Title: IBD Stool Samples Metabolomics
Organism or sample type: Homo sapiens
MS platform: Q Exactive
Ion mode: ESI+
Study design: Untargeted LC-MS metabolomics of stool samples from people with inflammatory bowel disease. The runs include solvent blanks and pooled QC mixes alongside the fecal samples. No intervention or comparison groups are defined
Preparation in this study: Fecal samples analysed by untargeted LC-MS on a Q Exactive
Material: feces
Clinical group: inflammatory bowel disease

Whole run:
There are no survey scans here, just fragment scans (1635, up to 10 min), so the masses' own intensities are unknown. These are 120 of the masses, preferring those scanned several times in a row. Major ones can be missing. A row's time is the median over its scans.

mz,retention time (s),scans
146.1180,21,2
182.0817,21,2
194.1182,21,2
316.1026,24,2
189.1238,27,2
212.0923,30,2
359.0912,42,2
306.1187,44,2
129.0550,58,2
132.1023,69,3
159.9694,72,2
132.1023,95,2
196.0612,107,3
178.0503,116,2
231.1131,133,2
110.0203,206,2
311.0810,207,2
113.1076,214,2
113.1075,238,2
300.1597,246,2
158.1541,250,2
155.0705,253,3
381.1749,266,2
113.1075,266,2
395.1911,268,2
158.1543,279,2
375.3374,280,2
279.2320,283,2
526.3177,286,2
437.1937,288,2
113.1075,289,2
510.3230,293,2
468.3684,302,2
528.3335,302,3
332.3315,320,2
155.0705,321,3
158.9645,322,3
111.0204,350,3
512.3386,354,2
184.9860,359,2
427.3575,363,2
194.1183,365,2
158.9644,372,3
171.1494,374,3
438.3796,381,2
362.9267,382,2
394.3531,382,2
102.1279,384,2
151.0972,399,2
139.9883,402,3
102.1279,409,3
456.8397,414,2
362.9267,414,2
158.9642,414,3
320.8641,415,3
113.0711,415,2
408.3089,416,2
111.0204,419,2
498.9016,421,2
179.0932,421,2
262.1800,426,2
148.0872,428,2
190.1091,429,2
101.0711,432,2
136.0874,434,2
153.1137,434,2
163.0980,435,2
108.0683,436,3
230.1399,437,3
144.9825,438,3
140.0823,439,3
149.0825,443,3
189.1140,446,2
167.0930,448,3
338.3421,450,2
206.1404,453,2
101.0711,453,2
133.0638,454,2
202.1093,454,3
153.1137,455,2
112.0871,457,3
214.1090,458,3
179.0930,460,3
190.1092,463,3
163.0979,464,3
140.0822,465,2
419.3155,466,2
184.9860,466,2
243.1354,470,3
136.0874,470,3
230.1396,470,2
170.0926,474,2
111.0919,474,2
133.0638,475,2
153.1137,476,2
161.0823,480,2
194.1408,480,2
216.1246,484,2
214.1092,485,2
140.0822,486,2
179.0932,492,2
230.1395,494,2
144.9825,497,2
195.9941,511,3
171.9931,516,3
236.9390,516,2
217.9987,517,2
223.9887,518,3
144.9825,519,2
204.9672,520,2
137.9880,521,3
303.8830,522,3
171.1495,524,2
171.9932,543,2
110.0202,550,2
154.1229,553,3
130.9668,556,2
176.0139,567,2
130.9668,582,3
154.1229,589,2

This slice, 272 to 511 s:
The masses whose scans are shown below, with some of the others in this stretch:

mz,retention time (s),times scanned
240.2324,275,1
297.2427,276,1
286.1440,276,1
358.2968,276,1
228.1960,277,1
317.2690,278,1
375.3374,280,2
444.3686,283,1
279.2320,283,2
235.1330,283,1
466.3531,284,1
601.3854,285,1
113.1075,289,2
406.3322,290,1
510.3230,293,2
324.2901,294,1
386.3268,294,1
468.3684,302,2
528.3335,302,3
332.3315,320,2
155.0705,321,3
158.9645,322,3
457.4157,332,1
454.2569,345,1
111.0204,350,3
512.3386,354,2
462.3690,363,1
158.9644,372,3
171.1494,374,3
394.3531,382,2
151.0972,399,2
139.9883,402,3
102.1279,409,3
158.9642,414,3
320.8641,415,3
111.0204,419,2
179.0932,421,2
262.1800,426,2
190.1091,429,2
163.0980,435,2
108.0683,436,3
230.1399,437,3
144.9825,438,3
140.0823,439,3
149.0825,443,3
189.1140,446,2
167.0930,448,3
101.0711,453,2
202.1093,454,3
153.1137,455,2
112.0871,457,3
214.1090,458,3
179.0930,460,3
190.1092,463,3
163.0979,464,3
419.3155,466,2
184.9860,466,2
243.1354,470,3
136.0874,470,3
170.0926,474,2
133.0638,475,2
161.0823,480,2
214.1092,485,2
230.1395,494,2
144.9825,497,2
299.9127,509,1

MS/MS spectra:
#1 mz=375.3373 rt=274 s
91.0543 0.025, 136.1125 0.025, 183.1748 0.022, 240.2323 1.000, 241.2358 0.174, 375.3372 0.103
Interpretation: [M]+ of C24H43N2O; probably benzyl-[3-(dodecanoylamino)propyl]-dimethylazanium, CCCCCCCCCCCC(=O)NCCC[N+](C)(C)Cc1ccccc1 or a near isomer. Class: Benzene and substituted derivatives.
Peak assignments:
m/z 240.2323 C15H30NO+ loss of C9H13N
m/z 375.3372 C24H43N2O+ (precursor)

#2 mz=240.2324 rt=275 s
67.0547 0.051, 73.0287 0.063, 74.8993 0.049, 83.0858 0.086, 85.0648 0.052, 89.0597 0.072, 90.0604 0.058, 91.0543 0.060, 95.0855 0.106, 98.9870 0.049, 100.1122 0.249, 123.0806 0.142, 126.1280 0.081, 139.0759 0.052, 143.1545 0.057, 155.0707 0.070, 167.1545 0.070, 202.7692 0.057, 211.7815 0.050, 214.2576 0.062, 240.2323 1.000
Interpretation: Ion C15H30NO+, likely [M+H]+ of C15H29NO; structure open.
Peak assignments:
m/z 67.0547 C5H7+ loss of C10H23NO
m/z 83.0858 C6H11+ loss of C9H19NO
m/z 85.0648 C5H9O+ loss of C10H21N
m/z 91.0543 C7H7+
m/z 95.0855 C7H11+ loss of C8H19NO
m/z 100.1122 C6H14N+ loss of C9H16O
m/z 123.0806 C8H11O+
m/z 126.1280 C8H16N+ loss of C7H14O
m/z 240.2323 C15H30NO+ (precursor)

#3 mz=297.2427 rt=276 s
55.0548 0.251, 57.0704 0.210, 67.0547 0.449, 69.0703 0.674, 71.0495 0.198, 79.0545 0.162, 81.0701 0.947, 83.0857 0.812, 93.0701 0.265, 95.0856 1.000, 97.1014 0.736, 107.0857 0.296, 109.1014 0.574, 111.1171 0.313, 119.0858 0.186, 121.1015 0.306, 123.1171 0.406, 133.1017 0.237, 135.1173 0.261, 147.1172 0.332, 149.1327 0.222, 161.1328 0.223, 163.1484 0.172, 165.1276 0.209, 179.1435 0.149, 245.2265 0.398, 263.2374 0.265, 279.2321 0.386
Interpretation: Ion formula C18H33O3+; adduct and structure open.
Peak assignments:
m/z 55.0548 C4H7+
m/z 57.0704 C4H9+
m/z 67.0547 C5H7+
m/z 69.0703 C5H9+
m/z 71.0495 C4H7O+
m/z 79.0545 C6H7+
m/z 81.0701 C6H9+
m/z 83.0857 C6H11+
m/z 93.0701 C7H9+
m/z 95.0856 C7H11+
m/z 97.1014 C7H13+
m/z 107.0857 C8H11+ loss of C10H22O3
m/z 109.1014 C8H13+ loss of C10H20O3
m/z 111.1171 C8H15+ loss of C10H18O3
m/z 119.0858 C9H11+
m/z 121.1015 C9H13+ loss of C9H20O3
m/z 123.1171 C9H15+ loss of C9H18O3
m/z 133.1017 C10H13+
m/z 135.1173 C10H15+ loss of C8H18O3
m/z 147.1172 C11H15+
m/z 149.1327 C11H17+ loss of C7H16O3
m/z 161.1328 C12H17+
m/z 163.1484 C12H19+ loss of C6H14O3
m/z 165.1276 C11H17O+ loss of C7H16O2
m/z 179.1435 C12H19O+ loss of C6H14O2
m/z 279.2321 C18H31O2+ loss of H2O

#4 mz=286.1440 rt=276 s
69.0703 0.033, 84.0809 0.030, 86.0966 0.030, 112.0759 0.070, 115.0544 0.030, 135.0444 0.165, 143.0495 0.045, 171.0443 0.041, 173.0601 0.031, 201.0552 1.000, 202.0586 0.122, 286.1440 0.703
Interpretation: Level 2: Piperine | C17H19NO3 | [M+H]+ | O=C(C=CC=Cc1ccc2c(c1)OCO2)N1CCCCC1. Compound class: Alkaloids and derivatives.
Peak assignments:
m/z 69.0703 C5H9+
m/z 84.0809 C5H10N+ tetrahydropyridinium (piperidine type)
m/z 86.0966 C5H12N+ (*N1CCCCC1)
m/z 112.0759 C6H10NO+ (*C(=O)N1CCCCC1)
m/z 115.0544 C9H7+ loss of C8H13NO3
m/z 135.0444 C8H7O2+ loss of C9H13NO
m/z 143.0495 C10H7O+ loss of C7H13NO2
m/z 171.0443 C11H7O2+ loss of C6H13NO
m/z 173.0601 C11H9O2+ (*C=CC=Cc1ccc2c(c1)OCO2)
m/z 201.0552 C12H9O3+ (*C(=O)C=CC=Cc1ccc2c(c1)OCO2)
m/z 286.1440 C17H20NO3+ (precursor)

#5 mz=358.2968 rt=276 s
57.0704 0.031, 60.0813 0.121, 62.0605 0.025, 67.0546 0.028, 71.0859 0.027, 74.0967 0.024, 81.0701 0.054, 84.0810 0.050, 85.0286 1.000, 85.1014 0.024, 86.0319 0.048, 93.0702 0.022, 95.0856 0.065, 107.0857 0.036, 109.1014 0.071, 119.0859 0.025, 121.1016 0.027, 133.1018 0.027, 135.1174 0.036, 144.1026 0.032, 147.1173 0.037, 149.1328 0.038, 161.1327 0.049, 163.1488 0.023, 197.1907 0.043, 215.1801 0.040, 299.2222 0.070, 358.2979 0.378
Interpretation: CAR 13:0, C20H39NO4, [M+H]+; acylcarnitine by its class-specific fragments.
Peak assignments:
m/z 60.0813 C3H10N+
m/z 81.0701 C6H9+
m/z 84.0810 C5H10N+
m/z 85.0286 C4H5O2+
m/z 95.0856 C7H11+
m/z 109.1014 C8H13+
m/z 161.1327 C12H17+
m/z 197.1907 C13H25O+ loss of C7H15NO3
m/z 299.2222 C17H31O4+ loss of C3H9N
m/z 358.2979 C20H40NO4+ (precursor)

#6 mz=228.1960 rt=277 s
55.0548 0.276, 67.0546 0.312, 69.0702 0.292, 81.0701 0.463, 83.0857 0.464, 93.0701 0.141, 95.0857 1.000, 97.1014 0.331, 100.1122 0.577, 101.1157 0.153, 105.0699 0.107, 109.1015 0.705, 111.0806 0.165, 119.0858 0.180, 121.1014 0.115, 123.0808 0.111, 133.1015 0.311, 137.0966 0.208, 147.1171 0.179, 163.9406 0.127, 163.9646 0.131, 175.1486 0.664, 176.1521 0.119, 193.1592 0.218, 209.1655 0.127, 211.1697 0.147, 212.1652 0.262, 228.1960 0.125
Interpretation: Ion formula C13H26NO2+; adduct and structure open.
Peak assignments:
m/z 55.0548 C4H7+ loss of C9H19NO2
m/z 67.0546 C5H7+ loss of C8H19NO2
m/z 69.0702 C5H9+ loss of C8H17NO2
m/z 81.0701 C6H9+ loss of C7H17NO2
m/z 83.0857 C6H11+ loss of C7H15NO2
m/z 93.0701 C7H9+
m/z 95.0857 C7H11+ loss of C6H15NO2
m/z 97.1014 C7H13+ loss of C6H13NO2
m/z 100.1122 C6H14N+ loss of C7H12O2
m/z 105.0699 C8H9+
m/z 109.1015 C8H13+ loss of C5H13NO2
m/z 111.0806 C7H11O+ loss of C6H15NO
m/z 119.0858 C9H11+
m/z 121.1014 C9H13+
m/z 123.0808 C8H11O+
m/z 133.1015 C10H13+
m/z 147.1171 C11H15+
m/z 175.1486 C13H19+ loss of 2 H2O + NH3
m/z 193.1592 C13H21O+ loss of H2O + NH3
m/z 211.1697 C13H23O2+ loss of NH3
m/z 212.1652 C12H22NO2+ loss of CH4
m/z 228.1960 C13H26NO2+ (precursor)

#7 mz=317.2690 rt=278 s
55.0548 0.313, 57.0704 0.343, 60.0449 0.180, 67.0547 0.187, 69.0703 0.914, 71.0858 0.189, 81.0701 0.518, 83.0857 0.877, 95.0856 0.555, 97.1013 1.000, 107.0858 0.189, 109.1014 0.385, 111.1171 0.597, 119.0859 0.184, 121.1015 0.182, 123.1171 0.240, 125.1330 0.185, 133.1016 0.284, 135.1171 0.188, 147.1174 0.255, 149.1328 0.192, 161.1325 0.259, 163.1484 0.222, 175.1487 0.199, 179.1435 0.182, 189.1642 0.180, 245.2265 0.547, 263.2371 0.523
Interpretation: Ion C18H37O4+, likely [M+H]+ of C18H36O4; structure open. Class: Fatty Acyls.
Peak assignments:
m/z 55.0548 C4H7+
m/z 57.0704 C4H9+
m/z 67.0547 C5H7+
m/z 69.0703 C5H9+
m/z 71.0858 C5H11+
m/z 81.0701 C6H9+
m/z 83.0857 C6H11+
m/z 95.0856 C7H11+
m/z 97.1013 C7H13+
m/z 107.0858 C8H11+
m/z 109.1014 C8H13+
m/z 111.1171 C8H15+
m/z 119.0859 C9H11+
m/z 121.1015 C9H13+
m/z 123.1171 C9H15+
m/z 125.1330 C9H17+ loss of C9H20O4
m/z 133.1016 C10H13+
m/z 135.1171 C10H15+
m/z 147.1174 C11H15+
m/z 149.1328 C11H17+
m/z 161.1325 C12H17+
m/z 163.1484 C12H19+
m/z 245.2265 C18H29+
m/z 263.2371 C18H31O+ loss of 3 H2O

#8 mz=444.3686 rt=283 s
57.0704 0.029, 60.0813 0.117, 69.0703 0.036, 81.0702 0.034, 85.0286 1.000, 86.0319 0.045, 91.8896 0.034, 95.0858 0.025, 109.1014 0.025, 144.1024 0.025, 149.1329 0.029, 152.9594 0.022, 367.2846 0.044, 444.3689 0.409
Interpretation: Level 3: CAR 18:0;O | C25H49NO5 | [M+H]+.
Peak assignments:
m/z 60.0813 C3H10N+
m/z 85.0286 C4H5O2+
m/z 367.2846 C22H39O4+
m/z 444.3689 C25H50NO5+ (precursor)

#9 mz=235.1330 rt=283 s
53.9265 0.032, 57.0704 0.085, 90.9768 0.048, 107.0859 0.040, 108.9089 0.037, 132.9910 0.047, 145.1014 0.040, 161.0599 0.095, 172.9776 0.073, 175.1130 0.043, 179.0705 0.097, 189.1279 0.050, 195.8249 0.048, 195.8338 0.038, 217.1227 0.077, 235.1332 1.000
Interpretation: Ion formula C14H19O3+; adduct and structure open.
Peak assignments:
m/z 57.0704 C4H9+ loss of C10H10O3
m/z 107.0859 C8H11+ loss of C6H8O3
m/z 145.1014 C11H13+ loss of C3H6O3
m/z 161.0599 C10H9O2+ loss of C4H10O
m/z 175.1130 C12H15O+ loss of C2H4O2
m/z 179.0705 C10H11O3+ loss of C4H8
m/z 189.1279 C13H17O+ loss of CH2O2
m/z 217.1227 C14H17O2+ loss of H2O
m/z 235.1332 C14H19O3+ (precursor)

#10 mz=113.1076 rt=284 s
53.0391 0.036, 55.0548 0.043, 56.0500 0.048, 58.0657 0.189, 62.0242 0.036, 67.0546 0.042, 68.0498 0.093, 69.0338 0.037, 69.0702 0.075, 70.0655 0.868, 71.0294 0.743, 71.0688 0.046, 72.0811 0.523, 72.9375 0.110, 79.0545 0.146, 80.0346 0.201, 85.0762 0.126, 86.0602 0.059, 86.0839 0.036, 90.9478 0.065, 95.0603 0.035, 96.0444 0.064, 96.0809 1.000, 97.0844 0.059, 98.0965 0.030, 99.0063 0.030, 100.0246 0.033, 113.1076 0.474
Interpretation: Ion formula C6H13N2+; adduct and structure open.
Peak assignments:
m/z 55.0548 C4H7+ loss of C2H6N2
m/z 56.0500 C3H6N+ loss of C3H7N
m/z 58.0657 C3H8N+ loss of C3H5N
m/z 67.0546 C5H7+ loss of CH6N2
m/z 68.0498 C4H6N+ loss of C2H7N
m/z 69.0702 C5H9+ loss of CH4N2
m/z 70.0655 C4H8N+ loss of C2H5N
m/z 72.0811 C4H10N+ loss of C2H3N
m/z 85.0762 C4H9N2+ loss of C2H4
m/z 96.0809 C6H10N+ loss of NH3
m/z 113.1076 C6H13N2+ (precursor)

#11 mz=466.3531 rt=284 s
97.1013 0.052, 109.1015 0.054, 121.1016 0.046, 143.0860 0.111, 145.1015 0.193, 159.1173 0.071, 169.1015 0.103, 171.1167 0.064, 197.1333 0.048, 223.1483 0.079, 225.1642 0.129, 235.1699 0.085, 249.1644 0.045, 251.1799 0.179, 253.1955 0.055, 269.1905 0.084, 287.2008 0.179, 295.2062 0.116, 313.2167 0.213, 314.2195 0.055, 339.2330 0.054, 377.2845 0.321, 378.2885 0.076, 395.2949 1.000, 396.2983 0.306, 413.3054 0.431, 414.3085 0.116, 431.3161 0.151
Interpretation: Ion C27H48NO5+, likely [M+NH4]+ of C27H44O5; structure open. Class: Steroids and steroid derivatives.
Peak assignments:
m/z 97.1013 C7H13+
m/z 109.1015 C8H13+
m/z 121.1016 C9H13+
m/z 143.0860 C11H11+
m/z 145.1015 C11H13+
m/z 159.1173 C12H15+
m/z 169.1015 C13H13+
m/z 171.1167 C13H15+
m/z 197.1333 C15H17+
m/z 223.1483 C17H19+
m/z 225.1642 C17H21+
m/z 235.1699 C15H23O2+
m/z 249.1644 C19H21+
m/z 251.1799 C19H23+
m/z 253.1955 C19H25+
m/z 377.2845 C27H37O+
m/z 395.2949 C27H39O2+
m/z 413.3054 C27H41O3+ loss of 2 H2O + NH3
m/z 431.3161 C27H43O4+ loss of H2O + NH3
Structure candidates for C27H44O5 [M+NH4]+, most likely first:
3alpha,12alpha-Dihydroxy-7-oxo-5beta-cholestan-26-oic acid, CC(CCCC(C)C1CCC2C3C(=O)CC4CC(O)CCC4(C)C3CC(O)C12C)C(=O)O: 0.15
CC1(C)CCC(C(C)(O)C2CCC3(O)C4=CCC5CC(O)C(O)CC5(C)C4CCC23C)O1: 0.04
none of these: 0.81

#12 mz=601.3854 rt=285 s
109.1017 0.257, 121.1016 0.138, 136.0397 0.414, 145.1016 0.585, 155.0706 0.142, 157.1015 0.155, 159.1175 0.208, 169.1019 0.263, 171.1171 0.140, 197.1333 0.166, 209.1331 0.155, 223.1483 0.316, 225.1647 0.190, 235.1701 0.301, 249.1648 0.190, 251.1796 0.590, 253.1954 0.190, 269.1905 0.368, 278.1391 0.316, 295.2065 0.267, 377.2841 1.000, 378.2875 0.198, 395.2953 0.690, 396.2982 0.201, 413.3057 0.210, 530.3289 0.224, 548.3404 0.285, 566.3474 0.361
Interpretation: Ion C34H53N2O7+, likely [M+NH4]+ of C34H49NO7; structure open. Class: Steroids and steroid derivatives.
Peak assignments:
m/z 109.1017 C8H13+
m/z 121.1016 C9H13+
m/z 136.0397 C7H6NO2+
m/z 145.1016 C11H13+
m/z 155.0706 C8H11O3+
m/z 157.1015 C12H13+
m/z 159.1175 C12H15+
m/z 169.1019 C13H13+
m/z 171.1171 C13H15+
m/z 197.1333 C15H17+
m/z 209.1331 C16H17+
m/z 223.1483 C17H19+
m/z 225.1647 C17H21+
m/z 235.1701 C15H23O2+
m/z 249.1648 C19H21+
m/z 251.1796 C19H23+
m/z 253.1954 C19H25+
m/z 269.1905 C19H25O+
m/z 278.1391 C15H20NO4+
m/z 295.2065 C21H27O+
m/z 377.2841 C27H37O+
m/z 395.2953 C27H39O2+
m/z 413.3057 C27H41O3+ loss of C7H12N2O4
m/z 530.3289 C34H44NO4+
m/z 548.3404 C34H46NO5+ loss of 2 H2O + NH3
m/z 566.3474 C34H48NO6+ loss of H2O + NH3

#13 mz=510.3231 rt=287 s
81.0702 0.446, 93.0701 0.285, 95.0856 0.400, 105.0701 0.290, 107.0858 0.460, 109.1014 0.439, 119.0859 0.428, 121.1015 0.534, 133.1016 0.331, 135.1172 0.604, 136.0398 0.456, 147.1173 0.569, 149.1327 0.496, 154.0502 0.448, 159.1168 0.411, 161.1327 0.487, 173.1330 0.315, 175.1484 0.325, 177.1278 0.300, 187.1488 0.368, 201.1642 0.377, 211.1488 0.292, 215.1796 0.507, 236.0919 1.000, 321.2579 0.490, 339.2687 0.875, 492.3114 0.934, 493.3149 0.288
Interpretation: Tentative composition C31H44NO5+.
Peak assignments:
m/z 81.0702 C6H9+
m/z 93.0701 C7H9+
m/z 95.0856 C7H11+
m/z 105.0701 C8H9+
m/z 107.0858 C8H11+
m/z 109.1014 C8H13+
m/z 119.0859 C9H11+
m/z 121.1015 C9H13+
m/z 133.1016 C10H13+
m/z 135.1172 C10H15+
m/z 136.0398 C7H6NO2+
m/z 147.1173 C11H15+
m/z 149.1327 C11H17+
m/z 154.0502 C7H8NO3+
m/z 159.1168 C12H15+
m/z 161.1327 C12H17+
m/z 173.1330 C13H17+
m/z 175.1484 C13H19+
m/z 177.1278 C12H17O+
m/z 187.1488 C14H19+
m/z 201.1642 C15H21+
m/z 211.1488 C16H19+
m/z 215.1796 C16H23+
m/z 236.0919 C12H14NO4+
m/z 321.2579 C24H33+ loss of C7H11NO5
m/z 339.2687 C24H35O+ loss of C7H9NO4
m/z 492.3114 C31H42NO4+ loss of H2O

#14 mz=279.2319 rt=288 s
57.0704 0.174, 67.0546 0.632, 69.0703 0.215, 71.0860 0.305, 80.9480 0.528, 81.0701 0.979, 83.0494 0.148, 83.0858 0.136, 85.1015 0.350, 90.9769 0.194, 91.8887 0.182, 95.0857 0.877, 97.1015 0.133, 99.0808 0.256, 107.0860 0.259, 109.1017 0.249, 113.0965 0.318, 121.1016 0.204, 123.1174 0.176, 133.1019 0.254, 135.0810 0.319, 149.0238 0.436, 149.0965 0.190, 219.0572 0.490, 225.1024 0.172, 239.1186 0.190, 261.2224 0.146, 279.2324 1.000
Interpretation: Ion formula C18H31O2+; adduct and structure open. Class: Fatty Acyls.
Peak assignments:
m/z 57.0704 C4H9+
m/z 67.0546 C5H7+
m/z 69.0703 C5H9+
m/z 71.0860 C5H11+
m/z 81.0701 C6H9+ loss of C12H22O2
m/z 83.0494 C5H7O+ loss of C13H24O
m/z 83.0858 C6H11+ loss of C12H20O2
m/z 85.1015 C6H13+ loss of C12H18O2
m/z 95.0857 C7H11+ loss of C11H20O2
m/z 97.1015 C7H13+ loss of C11H18O2
m/z 99.0808 C6H11O+ loss of C12H20O
m/z 107.0860 C8H11+ loss of C10H20O2
m/z 109.1017 C8H13+ loss of C10H18O2
m/z 113.0965 C7H13O+ loss of C11H18O
m/z 121.1016 C9H13+ loss of C9H18O2
m/z 123.1174 C9H15+ loss of C9H16O2
m/z 133.1019 C10H13+ loss of C8H18O2
m/z 135.0810 C9H11O+ loss of C9H20O
m/z 149.0965 C10H13O+ loss of C8H18O
m/z 261.2224 C18H29O+ loss of H2O
m/z 279.2324 C18H31O2+ (precursor)

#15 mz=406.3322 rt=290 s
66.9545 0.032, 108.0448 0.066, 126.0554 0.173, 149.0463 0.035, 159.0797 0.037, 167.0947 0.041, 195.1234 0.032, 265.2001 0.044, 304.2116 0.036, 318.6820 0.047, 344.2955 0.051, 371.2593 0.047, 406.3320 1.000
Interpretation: Tentative composition C25H44NO3+.
Peak assignments:
m/z 108.0448 C6H6NO+
m/z 126.0554 C6H8NO2+
m/z 167.0947 C9H13NO2+•
m/z 344.2955 C23H38NO+ loss of C2H6O2
m/z 406.3320 C25H44NO3+ (precursor)

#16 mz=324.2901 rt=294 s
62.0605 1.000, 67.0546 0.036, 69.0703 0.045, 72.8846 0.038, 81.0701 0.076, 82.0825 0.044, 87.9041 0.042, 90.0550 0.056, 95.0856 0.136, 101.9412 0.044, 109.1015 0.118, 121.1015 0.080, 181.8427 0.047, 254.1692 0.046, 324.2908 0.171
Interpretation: Level 3: NAE 18:2 | C20H37NO2 | [M+H]+.
Peak assignments:
m/z 62.0605 C2H8NO+
m/z 69.0703 C5H9+
m/z 81.0701 C6H9+
m/z 90.0550 C3H8NO2+
m/z 95.0856 C7H11+
m/z 109.1015 C8H13+
m/z 121.1015 C9H13+
m/z 324.2908 C20H38NO2+ (precursor)

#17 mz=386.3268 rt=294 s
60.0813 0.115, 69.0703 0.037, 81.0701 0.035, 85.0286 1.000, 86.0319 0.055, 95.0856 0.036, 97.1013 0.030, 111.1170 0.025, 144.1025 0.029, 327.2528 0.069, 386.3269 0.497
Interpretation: Level 3: CAR 15:0 | C22H43NO4 | [M+H]+.
Peak assignments:
m/z 60.0813 C3H10N+
m/z 85.0286 C4H5O2+
m/z 327.2528 C19H35O4+ loss of C3H9N
m/z 386.3269 C22H44NO4+ (precursor)

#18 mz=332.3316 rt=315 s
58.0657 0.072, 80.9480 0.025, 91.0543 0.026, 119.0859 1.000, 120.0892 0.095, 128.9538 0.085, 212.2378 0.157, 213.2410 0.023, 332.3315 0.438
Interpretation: Tentative composition C23H42N+. A better scan would help confirm this.
Peak assignments:
m/z 58.0657 C3H8N+
m/z 119.0859 C9H11+
m/z 212.2378 C14H30N+ loss of C9H12
m/z 332.3315 C23H42N+ (precursor)

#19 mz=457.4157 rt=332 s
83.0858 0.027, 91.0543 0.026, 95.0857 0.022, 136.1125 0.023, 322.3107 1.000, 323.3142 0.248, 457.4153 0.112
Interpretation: [M]+ of C30H53N2O; a weak lead is CCCCCCCCC=CCCCCCCCC(=O)NCCC[N+](C)(C)Cc1ccccc1 or something close to it. Class: Benzene and substituted derivatives.
Peak assignments:
m/z 322.3107 C21H40NO+ loss of C9H13N
m/z 457.4153 C30H53N2O+ (precursor)

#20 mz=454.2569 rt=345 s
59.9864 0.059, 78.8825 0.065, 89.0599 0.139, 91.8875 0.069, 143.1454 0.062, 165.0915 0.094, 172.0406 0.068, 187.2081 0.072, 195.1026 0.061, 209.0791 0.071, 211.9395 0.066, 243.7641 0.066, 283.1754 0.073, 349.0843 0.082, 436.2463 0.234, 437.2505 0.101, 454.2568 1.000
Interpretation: Ion C25H37NNaO5+, likely [M+Na]+ of C25H37NO5; structure open. Another ion of the same compound would help confirm this.
Peak assignments:
m/z 165.0915 C10H13O2+
m/z 172.0406 C10H6NO2+
m/z 195.1026 C11H15O3+
m/z 209.0791 C9H14NaO4+
m/z 436.2463 C25H35NNaO4+ loss of H2O
m/z 454.2568 C25H37NNaO5+ (precursor)

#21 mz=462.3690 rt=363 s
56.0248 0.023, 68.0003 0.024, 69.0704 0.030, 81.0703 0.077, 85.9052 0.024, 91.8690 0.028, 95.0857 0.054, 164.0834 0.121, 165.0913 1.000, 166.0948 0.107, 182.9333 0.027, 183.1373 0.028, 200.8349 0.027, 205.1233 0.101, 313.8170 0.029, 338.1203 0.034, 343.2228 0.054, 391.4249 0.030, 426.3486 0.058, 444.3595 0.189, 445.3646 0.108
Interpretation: Losses from the precursor: H2O to 444.3595. Formula candidates: C27H48N3O3+, score 0.88. Top candidate: [M+H]+ of C27H47N3O3. Under C27H48N3O3+: fragment formulas: 444.3595 C27H46N3O2+, 426.3486 C27H44N3O+, 205.1233 C13H17O2+, 165.0913 C10H13O2+, 95.0857 C7H11+, 81.0703 C6H9+. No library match.

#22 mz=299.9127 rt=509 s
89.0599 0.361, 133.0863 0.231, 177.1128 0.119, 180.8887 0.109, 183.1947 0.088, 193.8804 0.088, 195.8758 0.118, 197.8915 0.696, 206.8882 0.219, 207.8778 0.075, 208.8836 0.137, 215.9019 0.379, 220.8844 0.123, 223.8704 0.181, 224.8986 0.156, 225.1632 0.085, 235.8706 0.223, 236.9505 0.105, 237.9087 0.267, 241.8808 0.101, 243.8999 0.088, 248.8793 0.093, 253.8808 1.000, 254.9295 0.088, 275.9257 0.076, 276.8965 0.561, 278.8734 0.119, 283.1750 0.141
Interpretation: Reads as inorganic or metal-containing ion.

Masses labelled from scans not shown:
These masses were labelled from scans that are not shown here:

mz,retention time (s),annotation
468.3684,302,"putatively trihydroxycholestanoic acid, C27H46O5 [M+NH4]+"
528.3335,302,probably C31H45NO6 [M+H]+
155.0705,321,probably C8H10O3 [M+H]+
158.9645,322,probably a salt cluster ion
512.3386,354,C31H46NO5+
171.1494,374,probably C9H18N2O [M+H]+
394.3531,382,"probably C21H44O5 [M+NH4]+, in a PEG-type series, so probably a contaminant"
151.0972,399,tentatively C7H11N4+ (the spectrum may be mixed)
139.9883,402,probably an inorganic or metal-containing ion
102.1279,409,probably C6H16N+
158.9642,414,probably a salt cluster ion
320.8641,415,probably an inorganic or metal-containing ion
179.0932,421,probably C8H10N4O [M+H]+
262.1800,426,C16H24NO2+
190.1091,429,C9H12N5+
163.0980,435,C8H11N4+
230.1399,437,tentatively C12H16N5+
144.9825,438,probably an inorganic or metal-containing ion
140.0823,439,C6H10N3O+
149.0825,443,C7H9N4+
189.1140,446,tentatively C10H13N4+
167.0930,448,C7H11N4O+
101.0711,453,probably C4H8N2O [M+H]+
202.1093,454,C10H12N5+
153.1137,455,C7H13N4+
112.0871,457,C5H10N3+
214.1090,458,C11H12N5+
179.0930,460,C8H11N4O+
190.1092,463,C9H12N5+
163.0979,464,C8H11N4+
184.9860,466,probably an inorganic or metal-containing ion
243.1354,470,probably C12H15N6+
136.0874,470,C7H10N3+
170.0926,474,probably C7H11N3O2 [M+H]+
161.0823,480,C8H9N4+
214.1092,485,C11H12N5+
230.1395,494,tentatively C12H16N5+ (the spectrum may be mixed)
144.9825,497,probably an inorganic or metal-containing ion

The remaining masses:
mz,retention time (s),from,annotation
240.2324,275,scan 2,probably C15H29NO [M+H]+
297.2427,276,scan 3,C18H33O3+
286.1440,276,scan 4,"putatively Piperine, C17H19NO3 [M+H]+"
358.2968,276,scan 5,"CAR 13:0, C20H39NO4 [M+H]+"
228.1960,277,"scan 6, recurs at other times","C13H26NO2+ (perhaps background, or a peak's tail)"
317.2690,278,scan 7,probably C18H36O4 [M+H]+
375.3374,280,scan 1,"likely benzyl-[3-(dodecanoylamino)propyl]-dimethylazanium or an isomer, C24H43N2O [M]+, usually a lab contaminant"
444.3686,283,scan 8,"CAR 18:0;O, C25H49NO5 [M+H]+"
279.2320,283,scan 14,C18H31O2+
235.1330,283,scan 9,C14H19O3+
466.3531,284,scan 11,probably C27H44O5 [M+NH4]+
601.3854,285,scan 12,probably C34H49NO7 [M+NH4]+
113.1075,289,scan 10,C6H13N2+
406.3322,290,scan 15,tentatively C25H44NO3+
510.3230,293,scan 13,tentatively C31H44NO5+
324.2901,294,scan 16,"NAE 18:2, C20H37NO2 [M+H]+"
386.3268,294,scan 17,"CAR 15:0, C22H43NO4 [M+H]+"
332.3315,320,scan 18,tentatively C23H42N+
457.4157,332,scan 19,"tentatively CCCCCCCCC=CCCCCCCCC(=O)NCCC[N+](C)(C)Cc1ccccc1 or an isomer, C30H53N2O [M]+"
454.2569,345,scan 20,probably C25H37NO5 [M+Na]+
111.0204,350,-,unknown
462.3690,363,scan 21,unknown
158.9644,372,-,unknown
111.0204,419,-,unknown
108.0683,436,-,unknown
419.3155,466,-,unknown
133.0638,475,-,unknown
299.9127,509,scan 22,probably an inorganic or metal-containing ion